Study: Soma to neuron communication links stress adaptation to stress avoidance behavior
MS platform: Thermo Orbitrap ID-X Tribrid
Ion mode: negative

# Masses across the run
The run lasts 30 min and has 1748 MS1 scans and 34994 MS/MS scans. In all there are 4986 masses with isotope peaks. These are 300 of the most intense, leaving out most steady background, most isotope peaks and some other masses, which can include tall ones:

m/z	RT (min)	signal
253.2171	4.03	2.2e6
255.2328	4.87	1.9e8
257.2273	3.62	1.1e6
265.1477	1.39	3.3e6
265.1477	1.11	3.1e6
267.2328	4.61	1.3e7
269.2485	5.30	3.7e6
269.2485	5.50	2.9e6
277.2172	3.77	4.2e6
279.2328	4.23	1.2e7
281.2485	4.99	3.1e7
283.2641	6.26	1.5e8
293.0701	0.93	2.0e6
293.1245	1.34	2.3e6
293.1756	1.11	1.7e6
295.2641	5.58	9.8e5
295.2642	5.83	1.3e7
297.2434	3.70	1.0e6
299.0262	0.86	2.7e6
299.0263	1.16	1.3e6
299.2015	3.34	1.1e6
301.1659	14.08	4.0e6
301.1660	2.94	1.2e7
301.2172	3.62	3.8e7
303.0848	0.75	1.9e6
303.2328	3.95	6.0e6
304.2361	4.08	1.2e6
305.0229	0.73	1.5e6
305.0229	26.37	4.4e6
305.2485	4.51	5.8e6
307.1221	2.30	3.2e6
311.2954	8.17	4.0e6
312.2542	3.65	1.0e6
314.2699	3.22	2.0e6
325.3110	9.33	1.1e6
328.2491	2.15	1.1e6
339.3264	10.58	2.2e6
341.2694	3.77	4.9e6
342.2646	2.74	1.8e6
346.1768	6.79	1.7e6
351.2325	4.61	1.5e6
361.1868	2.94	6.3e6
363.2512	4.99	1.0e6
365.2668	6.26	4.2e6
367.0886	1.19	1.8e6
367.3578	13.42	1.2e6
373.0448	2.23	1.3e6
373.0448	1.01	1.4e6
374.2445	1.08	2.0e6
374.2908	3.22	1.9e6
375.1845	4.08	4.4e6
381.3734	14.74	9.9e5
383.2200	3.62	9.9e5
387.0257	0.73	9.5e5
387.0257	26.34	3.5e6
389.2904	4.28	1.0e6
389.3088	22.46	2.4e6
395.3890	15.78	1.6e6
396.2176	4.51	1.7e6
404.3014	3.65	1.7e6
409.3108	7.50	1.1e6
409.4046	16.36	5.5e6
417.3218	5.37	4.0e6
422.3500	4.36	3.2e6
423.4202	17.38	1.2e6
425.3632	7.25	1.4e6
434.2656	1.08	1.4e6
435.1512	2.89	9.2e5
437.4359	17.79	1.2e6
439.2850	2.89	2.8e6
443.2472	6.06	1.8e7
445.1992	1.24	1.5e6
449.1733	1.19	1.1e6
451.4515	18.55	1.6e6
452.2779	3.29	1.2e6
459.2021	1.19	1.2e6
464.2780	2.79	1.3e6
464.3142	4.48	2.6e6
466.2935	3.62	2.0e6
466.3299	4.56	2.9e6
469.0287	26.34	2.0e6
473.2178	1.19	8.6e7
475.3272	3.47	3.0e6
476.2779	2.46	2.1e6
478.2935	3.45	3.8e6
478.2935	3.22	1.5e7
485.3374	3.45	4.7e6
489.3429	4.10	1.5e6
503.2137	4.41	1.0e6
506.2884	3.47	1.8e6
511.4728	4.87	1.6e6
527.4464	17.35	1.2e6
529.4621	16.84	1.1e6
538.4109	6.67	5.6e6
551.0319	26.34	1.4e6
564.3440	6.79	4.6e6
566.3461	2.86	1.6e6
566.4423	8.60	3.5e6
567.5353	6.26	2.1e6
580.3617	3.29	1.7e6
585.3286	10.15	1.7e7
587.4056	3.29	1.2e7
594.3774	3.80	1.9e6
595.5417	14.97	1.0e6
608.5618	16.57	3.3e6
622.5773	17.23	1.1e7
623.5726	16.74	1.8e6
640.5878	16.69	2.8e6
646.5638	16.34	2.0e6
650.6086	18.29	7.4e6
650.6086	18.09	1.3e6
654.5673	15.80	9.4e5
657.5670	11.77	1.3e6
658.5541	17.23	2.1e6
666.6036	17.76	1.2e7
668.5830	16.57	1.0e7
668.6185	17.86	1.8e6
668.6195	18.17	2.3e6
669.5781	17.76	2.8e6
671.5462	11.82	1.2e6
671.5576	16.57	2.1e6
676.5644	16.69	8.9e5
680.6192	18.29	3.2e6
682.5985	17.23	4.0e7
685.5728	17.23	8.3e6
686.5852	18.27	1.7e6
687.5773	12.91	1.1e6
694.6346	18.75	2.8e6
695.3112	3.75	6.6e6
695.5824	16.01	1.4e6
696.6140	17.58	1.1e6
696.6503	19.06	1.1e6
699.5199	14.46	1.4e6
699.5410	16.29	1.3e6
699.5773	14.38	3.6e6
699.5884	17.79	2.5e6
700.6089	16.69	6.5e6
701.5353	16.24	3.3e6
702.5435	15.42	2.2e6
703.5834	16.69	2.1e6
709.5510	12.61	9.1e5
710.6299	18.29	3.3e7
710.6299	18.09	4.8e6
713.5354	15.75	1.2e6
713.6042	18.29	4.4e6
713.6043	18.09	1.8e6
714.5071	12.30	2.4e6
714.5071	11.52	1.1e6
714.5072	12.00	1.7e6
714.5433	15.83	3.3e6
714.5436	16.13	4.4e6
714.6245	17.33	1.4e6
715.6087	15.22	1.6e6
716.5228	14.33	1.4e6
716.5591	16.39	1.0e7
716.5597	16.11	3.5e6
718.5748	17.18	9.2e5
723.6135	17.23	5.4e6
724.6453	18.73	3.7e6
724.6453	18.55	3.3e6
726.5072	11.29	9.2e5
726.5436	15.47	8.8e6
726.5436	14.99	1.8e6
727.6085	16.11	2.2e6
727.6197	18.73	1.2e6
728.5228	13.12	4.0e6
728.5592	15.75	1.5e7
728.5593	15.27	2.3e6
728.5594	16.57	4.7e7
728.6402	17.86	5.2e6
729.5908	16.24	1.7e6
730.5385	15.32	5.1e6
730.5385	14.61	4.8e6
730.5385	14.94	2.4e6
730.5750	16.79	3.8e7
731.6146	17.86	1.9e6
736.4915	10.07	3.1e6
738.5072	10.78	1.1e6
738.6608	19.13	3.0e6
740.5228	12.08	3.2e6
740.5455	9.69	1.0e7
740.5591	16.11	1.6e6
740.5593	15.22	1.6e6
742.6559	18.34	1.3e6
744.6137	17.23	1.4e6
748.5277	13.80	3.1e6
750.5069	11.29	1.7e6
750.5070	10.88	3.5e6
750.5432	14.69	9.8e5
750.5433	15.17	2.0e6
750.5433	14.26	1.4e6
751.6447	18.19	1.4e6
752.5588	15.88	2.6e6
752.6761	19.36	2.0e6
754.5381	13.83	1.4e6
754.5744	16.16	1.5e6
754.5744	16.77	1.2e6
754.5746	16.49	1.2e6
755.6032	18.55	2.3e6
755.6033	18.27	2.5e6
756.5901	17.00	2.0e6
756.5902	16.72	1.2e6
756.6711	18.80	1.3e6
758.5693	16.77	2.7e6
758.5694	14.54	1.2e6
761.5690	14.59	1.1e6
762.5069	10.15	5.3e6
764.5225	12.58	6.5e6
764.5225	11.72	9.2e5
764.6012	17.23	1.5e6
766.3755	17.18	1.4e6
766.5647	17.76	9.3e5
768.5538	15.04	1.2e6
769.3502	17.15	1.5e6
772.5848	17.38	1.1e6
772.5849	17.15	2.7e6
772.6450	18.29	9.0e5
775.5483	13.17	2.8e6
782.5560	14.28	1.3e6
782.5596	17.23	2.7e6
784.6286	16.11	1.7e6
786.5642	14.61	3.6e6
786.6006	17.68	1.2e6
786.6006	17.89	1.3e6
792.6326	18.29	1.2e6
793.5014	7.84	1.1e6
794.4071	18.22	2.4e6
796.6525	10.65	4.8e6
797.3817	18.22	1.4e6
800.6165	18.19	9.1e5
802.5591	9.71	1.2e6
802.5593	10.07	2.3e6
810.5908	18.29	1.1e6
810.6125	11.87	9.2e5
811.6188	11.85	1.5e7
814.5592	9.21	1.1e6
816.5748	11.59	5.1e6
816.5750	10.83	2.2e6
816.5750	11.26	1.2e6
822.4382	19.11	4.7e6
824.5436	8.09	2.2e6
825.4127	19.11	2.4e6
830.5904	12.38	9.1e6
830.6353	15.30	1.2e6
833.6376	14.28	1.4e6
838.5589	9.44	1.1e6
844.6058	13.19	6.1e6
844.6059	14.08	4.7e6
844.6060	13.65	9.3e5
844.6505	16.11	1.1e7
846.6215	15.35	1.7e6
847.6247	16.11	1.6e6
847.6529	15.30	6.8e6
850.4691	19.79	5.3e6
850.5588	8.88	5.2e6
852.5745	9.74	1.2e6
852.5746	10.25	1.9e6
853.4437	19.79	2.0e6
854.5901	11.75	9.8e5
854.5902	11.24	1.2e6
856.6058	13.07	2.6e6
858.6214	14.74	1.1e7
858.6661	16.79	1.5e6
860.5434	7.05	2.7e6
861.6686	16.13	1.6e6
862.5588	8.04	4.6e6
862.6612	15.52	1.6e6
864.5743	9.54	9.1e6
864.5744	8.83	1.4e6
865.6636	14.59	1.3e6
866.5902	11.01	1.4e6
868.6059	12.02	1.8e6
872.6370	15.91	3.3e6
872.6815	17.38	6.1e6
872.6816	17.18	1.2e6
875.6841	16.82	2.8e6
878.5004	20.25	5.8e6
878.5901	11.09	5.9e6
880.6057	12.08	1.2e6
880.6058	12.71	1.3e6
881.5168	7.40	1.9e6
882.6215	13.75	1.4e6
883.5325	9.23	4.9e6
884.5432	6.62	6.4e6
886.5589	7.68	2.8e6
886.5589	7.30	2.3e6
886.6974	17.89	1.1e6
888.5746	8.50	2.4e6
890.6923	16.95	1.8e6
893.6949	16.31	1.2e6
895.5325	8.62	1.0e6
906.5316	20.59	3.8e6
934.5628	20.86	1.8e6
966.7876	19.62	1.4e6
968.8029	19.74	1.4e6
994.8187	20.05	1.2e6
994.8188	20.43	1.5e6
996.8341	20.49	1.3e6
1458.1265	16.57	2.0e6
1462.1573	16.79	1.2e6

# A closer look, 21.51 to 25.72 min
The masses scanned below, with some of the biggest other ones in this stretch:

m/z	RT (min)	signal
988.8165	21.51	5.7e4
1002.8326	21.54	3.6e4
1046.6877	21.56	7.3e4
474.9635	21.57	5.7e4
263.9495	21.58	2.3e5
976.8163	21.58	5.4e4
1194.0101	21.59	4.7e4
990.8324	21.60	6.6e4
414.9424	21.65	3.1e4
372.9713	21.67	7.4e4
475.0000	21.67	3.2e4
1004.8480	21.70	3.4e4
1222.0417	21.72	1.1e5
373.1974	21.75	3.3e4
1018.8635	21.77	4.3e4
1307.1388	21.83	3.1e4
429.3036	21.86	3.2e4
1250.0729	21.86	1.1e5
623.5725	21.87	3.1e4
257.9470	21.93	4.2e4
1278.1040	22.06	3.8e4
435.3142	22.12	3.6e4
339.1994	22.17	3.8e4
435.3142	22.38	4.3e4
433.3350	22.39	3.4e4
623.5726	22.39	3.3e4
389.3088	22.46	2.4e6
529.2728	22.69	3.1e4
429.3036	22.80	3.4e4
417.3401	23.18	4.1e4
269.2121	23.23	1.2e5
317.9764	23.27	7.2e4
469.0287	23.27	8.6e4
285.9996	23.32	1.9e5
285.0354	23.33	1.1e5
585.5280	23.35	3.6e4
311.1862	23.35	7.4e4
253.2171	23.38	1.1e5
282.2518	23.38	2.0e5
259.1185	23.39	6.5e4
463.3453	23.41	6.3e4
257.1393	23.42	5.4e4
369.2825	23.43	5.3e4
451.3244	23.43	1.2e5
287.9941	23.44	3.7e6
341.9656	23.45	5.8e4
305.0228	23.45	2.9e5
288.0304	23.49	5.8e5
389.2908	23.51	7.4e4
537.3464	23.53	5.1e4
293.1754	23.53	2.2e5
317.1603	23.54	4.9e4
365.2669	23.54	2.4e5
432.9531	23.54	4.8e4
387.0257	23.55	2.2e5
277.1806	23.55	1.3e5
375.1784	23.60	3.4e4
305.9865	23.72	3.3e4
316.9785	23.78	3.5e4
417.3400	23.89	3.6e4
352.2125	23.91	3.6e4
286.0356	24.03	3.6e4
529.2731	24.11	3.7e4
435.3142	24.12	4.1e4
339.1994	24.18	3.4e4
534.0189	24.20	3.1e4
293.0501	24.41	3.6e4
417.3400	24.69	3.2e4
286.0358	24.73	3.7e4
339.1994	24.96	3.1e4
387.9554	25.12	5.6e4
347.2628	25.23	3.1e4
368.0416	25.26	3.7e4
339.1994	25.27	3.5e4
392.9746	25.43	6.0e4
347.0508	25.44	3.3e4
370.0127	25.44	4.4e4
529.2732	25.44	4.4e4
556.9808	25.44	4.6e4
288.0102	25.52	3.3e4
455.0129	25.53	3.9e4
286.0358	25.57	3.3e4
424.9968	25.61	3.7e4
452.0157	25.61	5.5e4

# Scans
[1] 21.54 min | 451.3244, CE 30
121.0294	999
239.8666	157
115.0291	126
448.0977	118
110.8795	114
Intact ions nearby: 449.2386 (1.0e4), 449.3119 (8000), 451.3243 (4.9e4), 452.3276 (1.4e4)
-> Formula candidates: C27H47O3S-, score 0.11. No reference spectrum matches.

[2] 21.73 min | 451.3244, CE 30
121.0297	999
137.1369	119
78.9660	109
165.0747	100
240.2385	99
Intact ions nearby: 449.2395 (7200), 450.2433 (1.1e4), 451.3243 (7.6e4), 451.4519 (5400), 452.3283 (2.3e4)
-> Formula candidates: C27H47O3S-, score 0.58. The first would be C27H48O3S as [M-H]-. Under C27H47O3S-: assigned product ions: 165.0747 C10H13S-, 121.0297 C7H5O2-. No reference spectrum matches.

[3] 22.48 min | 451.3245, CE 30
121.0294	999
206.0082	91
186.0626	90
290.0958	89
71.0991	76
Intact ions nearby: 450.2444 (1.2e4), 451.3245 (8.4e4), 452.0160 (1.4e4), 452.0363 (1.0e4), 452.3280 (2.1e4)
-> Formula candidates: C27H47O3S-, score 0.17. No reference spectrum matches.

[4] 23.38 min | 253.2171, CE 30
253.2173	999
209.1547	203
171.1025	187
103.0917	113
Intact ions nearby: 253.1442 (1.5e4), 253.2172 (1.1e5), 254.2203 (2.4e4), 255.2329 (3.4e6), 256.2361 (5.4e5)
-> Ion C16H29O2-, likely [M-H]- of C16H30O2; structure open.

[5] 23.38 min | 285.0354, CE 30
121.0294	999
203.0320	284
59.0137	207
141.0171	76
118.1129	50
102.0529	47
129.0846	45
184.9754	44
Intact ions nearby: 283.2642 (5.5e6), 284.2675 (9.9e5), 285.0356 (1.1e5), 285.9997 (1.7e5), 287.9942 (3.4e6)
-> Formula candidates: C10H9N2O8-, score 0.24. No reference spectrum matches. The spectrum may be mixed.

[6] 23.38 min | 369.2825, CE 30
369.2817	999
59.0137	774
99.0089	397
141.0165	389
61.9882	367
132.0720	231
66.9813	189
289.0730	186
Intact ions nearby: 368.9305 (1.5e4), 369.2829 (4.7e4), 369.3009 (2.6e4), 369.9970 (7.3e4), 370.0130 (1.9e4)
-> No confident formula. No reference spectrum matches. The spectrum may be mixed.

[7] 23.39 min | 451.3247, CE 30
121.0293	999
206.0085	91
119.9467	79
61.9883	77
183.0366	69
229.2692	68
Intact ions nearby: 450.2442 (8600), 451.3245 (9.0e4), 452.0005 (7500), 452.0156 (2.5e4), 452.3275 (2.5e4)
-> Formula candidates: C27H47O3S-, score 0.23. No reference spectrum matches.

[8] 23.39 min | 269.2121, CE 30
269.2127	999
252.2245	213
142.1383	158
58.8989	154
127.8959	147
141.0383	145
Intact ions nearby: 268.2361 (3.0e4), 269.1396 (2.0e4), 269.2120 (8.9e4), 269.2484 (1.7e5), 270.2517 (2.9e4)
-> Ion formula C16H29O3-; adduct and structure open. This scan alone may not settle the call. The spectrum may be mixed.

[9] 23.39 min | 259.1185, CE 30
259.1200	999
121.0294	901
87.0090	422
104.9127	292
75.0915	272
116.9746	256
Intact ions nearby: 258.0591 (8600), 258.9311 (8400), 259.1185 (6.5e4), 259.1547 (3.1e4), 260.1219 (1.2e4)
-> Ion formula probably C12H19O6-.
Assigned peaks: 259.1200 precursor | 121.0294 C7H5O2- | 87.0090 C3H3O3-

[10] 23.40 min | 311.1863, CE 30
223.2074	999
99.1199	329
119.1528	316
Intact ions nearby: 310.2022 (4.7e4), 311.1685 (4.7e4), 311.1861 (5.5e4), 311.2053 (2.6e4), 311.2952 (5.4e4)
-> Ion formula probably C17H27O5-. The spectrum may be mixed.
Assigned peaks: 223.2074 C15H27O-

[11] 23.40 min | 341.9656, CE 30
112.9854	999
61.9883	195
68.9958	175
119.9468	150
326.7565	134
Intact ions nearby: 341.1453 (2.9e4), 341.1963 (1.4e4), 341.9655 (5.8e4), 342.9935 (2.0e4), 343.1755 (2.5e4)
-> Likely inorganic or metal-containing ion. This scan alone may not settle the call.

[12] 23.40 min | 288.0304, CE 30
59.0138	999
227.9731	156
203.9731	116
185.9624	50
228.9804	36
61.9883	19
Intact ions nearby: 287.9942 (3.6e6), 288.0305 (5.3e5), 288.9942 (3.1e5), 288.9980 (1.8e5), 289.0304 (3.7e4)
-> Formula candidates: C7H15NO7PS-, score 0.10. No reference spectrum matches. The spectrum may be mixed.

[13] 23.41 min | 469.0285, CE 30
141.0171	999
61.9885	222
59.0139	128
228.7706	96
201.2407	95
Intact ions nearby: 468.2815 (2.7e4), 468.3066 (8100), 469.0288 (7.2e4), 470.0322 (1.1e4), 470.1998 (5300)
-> Likely salt cluster ion: C12H18O12Na5-. This scan alone may not settle the call.

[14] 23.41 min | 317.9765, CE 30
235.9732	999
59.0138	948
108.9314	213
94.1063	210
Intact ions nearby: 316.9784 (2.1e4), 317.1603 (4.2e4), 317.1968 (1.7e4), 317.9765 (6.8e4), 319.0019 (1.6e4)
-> Likely salt cluster ion: C6H11NO8PNaK-. This scan alone may not settle the call.

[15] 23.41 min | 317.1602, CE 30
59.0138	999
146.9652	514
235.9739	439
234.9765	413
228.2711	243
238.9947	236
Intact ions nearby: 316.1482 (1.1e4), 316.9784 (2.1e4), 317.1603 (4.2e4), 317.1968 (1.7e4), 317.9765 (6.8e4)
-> Ion formula probably C15H25O7-. Another ion of the same compound would help confirm this. Much of the strong signal is not assigned to this ion. The spectrum may be mixed.

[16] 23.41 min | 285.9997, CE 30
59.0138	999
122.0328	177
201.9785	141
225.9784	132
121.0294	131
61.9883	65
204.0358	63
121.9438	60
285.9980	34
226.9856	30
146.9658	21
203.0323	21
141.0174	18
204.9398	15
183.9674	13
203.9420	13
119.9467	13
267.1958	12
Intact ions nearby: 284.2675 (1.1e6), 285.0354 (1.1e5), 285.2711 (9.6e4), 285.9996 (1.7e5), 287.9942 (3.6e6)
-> Formula candidates: C5H10N3O7P2-, score 0.10. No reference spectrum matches. The spectrum may be mixed.

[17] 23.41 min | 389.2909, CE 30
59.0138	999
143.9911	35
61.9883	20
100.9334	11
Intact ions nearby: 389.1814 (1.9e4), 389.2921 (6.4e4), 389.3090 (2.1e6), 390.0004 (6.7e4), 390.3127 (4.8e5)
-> Ion formula C21H41O6-; adduct and structure open. This scan alone may not settle the call. The spectrum may be mixed.
Assigned peaks: 59.0138 C2H3O2-

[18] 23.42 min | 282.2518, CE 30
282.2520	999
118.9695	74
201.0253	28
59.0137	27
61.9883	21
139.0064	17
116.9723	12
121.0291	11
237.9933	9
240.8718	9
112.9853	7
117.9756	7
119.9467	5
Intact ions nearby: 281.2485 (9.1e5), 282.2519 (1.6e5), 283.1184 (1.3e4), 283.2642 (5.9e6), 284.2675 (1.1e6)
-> Ion formula probably C18H33O2-. The selected precursor is its M+1 isotope peak.

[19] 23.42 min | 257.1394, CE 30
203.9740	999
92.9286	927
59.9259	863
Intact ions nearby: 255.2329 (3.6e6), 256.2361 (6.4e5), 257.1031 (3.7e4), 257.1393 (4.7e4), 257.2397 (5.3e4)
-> Ion formula probably C13H21O5-. This scan alone may not settle the call. The spectrum may be mixed.

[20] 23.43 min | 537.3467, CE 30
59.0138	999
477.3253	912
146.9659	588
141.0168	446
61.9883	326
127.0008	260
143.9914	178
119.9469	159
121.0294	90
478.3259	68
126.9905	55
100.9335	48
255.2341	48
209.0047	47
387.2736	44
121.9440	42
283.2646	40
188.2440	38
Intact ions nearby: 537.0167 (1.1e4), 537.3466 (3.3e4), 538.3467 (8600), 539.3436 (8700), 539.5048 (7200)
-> Neutral losses: C2H4O2 to 477.3253. No confident formula. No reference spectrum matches.

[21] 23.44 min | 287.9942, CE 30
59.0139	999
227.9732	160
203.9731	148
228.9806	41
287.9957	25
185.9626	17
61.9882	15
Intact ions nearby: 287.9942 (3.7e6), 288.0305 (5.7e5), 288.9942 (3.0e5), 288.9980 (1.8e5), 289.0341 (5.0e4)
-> Neutral losses: C2H4O2 to 227.9732. Formula candidates: C8H8N3O5P2-, score 0.69. The first would be C8H9N3O5P2 as [M-H]-. Under C8H8N3O5P2-: peaks explained: 227.9732 C6H4N3O3P2-, 203.9731 C4H4N3O3P2-, 59.0139 C2H3O2-. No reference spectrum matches.

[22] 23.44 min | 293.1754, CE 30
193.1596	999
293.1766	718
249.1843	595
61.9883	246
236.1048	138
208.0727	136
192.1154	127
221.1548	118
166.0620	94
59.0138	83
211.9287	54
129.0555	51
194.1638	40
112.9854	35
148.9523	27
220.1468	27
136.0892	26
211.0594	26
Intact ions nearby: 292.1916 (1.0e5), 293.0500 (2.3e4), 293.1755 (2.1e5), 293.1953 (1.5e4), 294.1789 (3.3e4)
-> Ion formula C17H25O4-; adduct and structure open. This scan alone may not settle the call.
Assigned peaks: 293.1766 precursor | 236.1048 C13H16O4-• | 221.1548 C14H21O2- | 193.1596 C13H21O- | 192.1154 C12H16O2-• | 129.0555 C6H9O3- | 59.0138 C2H3O2-

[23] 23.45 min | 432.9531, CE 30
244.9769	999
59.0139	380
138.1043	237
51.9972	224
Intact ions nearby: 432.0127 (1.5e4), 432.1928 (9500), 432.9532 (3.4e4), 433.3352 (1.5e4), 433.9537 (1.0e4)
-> Likely inorganic or metal-containing ion. This scan alone may not settle the call. The spectrum may be mixed.

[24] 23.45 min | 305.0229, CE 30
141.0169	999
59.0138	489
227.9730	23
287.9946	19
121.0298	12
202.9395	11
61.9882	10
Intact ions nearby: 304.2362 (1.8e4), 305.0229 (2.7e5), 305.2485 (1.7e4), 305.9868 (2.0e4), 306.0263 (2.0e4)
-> Likely salt cluster ion: C8H12O8Na3-.

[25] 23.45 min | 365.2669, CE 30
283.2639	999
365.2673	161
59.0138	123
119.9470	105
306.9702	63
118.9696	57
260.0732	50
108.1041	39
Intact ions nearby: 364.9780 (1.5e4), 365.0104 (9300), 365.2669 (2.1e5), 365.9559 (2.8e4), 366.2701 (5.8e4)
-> Ion formula probably C20H38NaO4-. Another ion of the same compound would help confirm this.
Assigned peaks: 365.2673 precursor | 283.2639 C18H35O2- | 59.0138 C2H3O2-

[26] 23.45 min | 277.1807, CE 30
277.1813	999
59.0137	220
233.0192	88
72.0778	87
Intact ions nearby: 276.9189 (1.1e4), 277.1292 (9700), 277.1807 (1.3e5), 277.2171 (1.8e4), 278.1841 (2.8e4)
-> Ion C17H25O3-, likely [M-H]- of C17H26O3; structure open.
Assigned peaks: 277.1813 precursor | 59.0137 C2H3O2-

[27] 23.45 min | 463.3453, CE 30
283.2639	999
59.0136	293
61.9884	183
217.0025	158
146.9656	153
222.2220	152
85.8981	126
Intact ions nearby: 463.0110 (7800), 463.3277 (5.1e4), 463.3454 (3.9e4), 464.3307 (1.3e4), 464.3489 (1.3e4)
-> Formula candidates: C25H51O5S-, score 0.16; C27H48N2O2P-, score 0.13. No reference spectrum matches. The spectrum may be mixed.

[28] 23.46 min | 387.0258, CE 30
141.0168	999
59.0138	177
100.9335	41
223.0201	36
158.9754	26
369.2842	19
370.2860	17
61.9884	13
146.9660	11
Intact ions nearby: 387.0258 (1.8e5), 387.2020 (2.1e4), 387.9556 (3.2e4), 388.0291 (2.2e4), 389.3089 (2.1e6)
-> Likely salt cluster ion: C10H15O10Na4-.

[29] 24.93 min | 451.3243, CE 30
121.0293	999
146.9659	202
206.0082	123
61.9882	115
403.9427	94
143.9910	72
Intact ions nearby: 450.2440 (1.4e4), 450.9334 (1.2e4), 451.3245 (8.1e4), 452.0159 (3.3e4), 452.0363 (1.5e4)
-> Formula candidates: C27H47O3S-, score 0.13. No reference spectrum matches.

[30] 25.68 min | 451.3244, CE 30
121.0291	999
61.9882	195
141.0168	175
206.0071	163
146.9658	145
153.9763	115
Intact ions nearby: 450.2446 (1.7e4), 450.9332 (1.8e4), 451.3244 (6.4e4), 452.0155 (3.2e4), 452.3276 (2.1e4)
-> Formula candidates: C27H47O3S-, score 0.15. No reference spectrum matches. The spectrum may be mixed.

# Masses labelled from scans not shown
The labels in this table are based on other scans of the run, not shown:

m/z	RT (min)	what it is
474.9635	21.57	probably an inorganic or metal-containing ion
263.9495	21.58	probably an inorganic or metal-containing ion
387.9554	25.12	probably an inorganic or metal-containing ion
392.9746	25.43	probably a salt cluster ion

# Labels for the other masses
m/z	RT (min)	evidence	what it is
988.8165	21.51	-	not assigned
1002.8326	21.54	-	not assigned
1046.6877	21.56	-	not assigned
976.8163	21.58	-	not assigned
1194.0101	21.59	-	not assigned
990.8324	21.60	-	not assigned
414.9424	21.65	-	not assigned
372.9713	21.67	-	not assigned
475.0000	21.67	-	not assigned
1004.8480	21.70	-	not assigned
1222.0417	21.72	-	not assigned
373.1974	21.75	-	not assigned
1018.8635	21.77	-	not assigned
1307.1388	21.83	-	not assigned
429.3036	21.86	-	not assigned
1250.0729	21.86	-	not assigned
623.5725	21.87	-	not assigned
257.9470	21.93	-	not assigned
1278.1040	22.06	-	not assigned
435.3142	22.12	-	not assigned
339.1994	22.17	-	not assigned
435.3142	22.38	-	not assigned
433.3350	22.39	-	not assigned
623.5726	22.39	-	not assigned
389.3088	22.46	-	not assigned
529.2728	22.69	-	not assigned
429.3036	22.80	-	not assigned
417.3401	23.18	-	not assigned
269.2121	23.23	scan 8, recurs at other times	probably C16H29O3- (the spectrum may be mixed) (perhaps background, or a peak's tail)
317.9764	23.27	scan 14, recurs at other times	probably a salt cluster ion (perhaps background, or a peak's tail)
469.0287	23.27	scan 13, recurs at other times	probably a salt cluster ion (perhaps background, or a peak's tail)
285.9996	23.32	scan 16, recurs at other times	not assigned (perhaps background, or a peak's tail)
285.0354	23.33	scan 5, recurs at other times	not assigned (perhaps background, or a peak's tail)
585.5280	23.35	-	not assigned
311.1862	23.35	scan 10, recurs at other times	tentatively C17H27O5- (the spectrum may be mixed) (perhaps background, or a peak's tail)
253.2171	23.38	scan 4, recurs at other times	probably C16H30O2 [M-H]- (perhaps background, or a peak's tail)
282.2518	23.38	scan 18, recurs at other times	perhaps an isotope peak of C18H33O2- (perhaps background, or a peak's tail)
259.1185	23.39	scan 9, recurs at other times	tentatively C12H19O6- (perhaps background, or a peak's tail)
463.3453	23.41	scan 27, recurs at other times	not assigned (perhaps background, or a peak's tail)
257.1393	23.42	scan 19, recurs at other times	tentatively C13H21O5- (the spectrum may be mixed) (perhaps background, or a peak's tail)
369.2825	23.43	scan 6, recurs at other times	not assigned (perhaps background, or a peak's tail)
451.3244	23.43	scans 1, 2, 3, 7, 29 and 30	not assigned
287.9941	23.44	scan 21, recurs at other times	not assigned (perhaps background, or a peak's tail)
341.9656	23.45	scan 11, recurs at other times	probably an inorganic or metal-containing ion (perhaps background, or a peak's tail)
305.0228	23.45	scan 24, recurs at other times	probably a salt cluster ion (perhaps background, or a peak's tail)
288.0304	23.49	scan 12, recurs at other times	not assigned (perhaps background, or a peak's tail)
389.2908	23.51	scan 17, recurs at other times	probably C21H41O6- (the spectrum may be mixed) (perhaps background, or a peak's tail)
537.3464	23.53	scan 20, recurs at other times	not assigned (perhaps background, or a peak's tail)
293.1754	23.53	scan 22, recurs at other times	probably C17H25O4- (perhaps background, or a peak's tail)
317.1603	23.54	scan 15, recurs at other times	tentatively C15H25O7- (the spectrum may be mixed) (perhaps background, or a peak's tail)
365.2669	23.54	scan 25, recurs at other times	tentatively C20H38NaO4- (perhaps background, or a peak's tail)
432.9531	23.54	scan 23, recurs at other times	probably an inorganic or metal-containing ion (perhaps background, or a peak's tail)
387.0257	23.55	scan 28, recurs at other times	probably a salt cluster ion (perhaps background, or a peak's tail)
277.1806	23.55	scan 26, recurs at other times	probably C17H26O3 [M-H]- (perhaps background, or a peak's tail)
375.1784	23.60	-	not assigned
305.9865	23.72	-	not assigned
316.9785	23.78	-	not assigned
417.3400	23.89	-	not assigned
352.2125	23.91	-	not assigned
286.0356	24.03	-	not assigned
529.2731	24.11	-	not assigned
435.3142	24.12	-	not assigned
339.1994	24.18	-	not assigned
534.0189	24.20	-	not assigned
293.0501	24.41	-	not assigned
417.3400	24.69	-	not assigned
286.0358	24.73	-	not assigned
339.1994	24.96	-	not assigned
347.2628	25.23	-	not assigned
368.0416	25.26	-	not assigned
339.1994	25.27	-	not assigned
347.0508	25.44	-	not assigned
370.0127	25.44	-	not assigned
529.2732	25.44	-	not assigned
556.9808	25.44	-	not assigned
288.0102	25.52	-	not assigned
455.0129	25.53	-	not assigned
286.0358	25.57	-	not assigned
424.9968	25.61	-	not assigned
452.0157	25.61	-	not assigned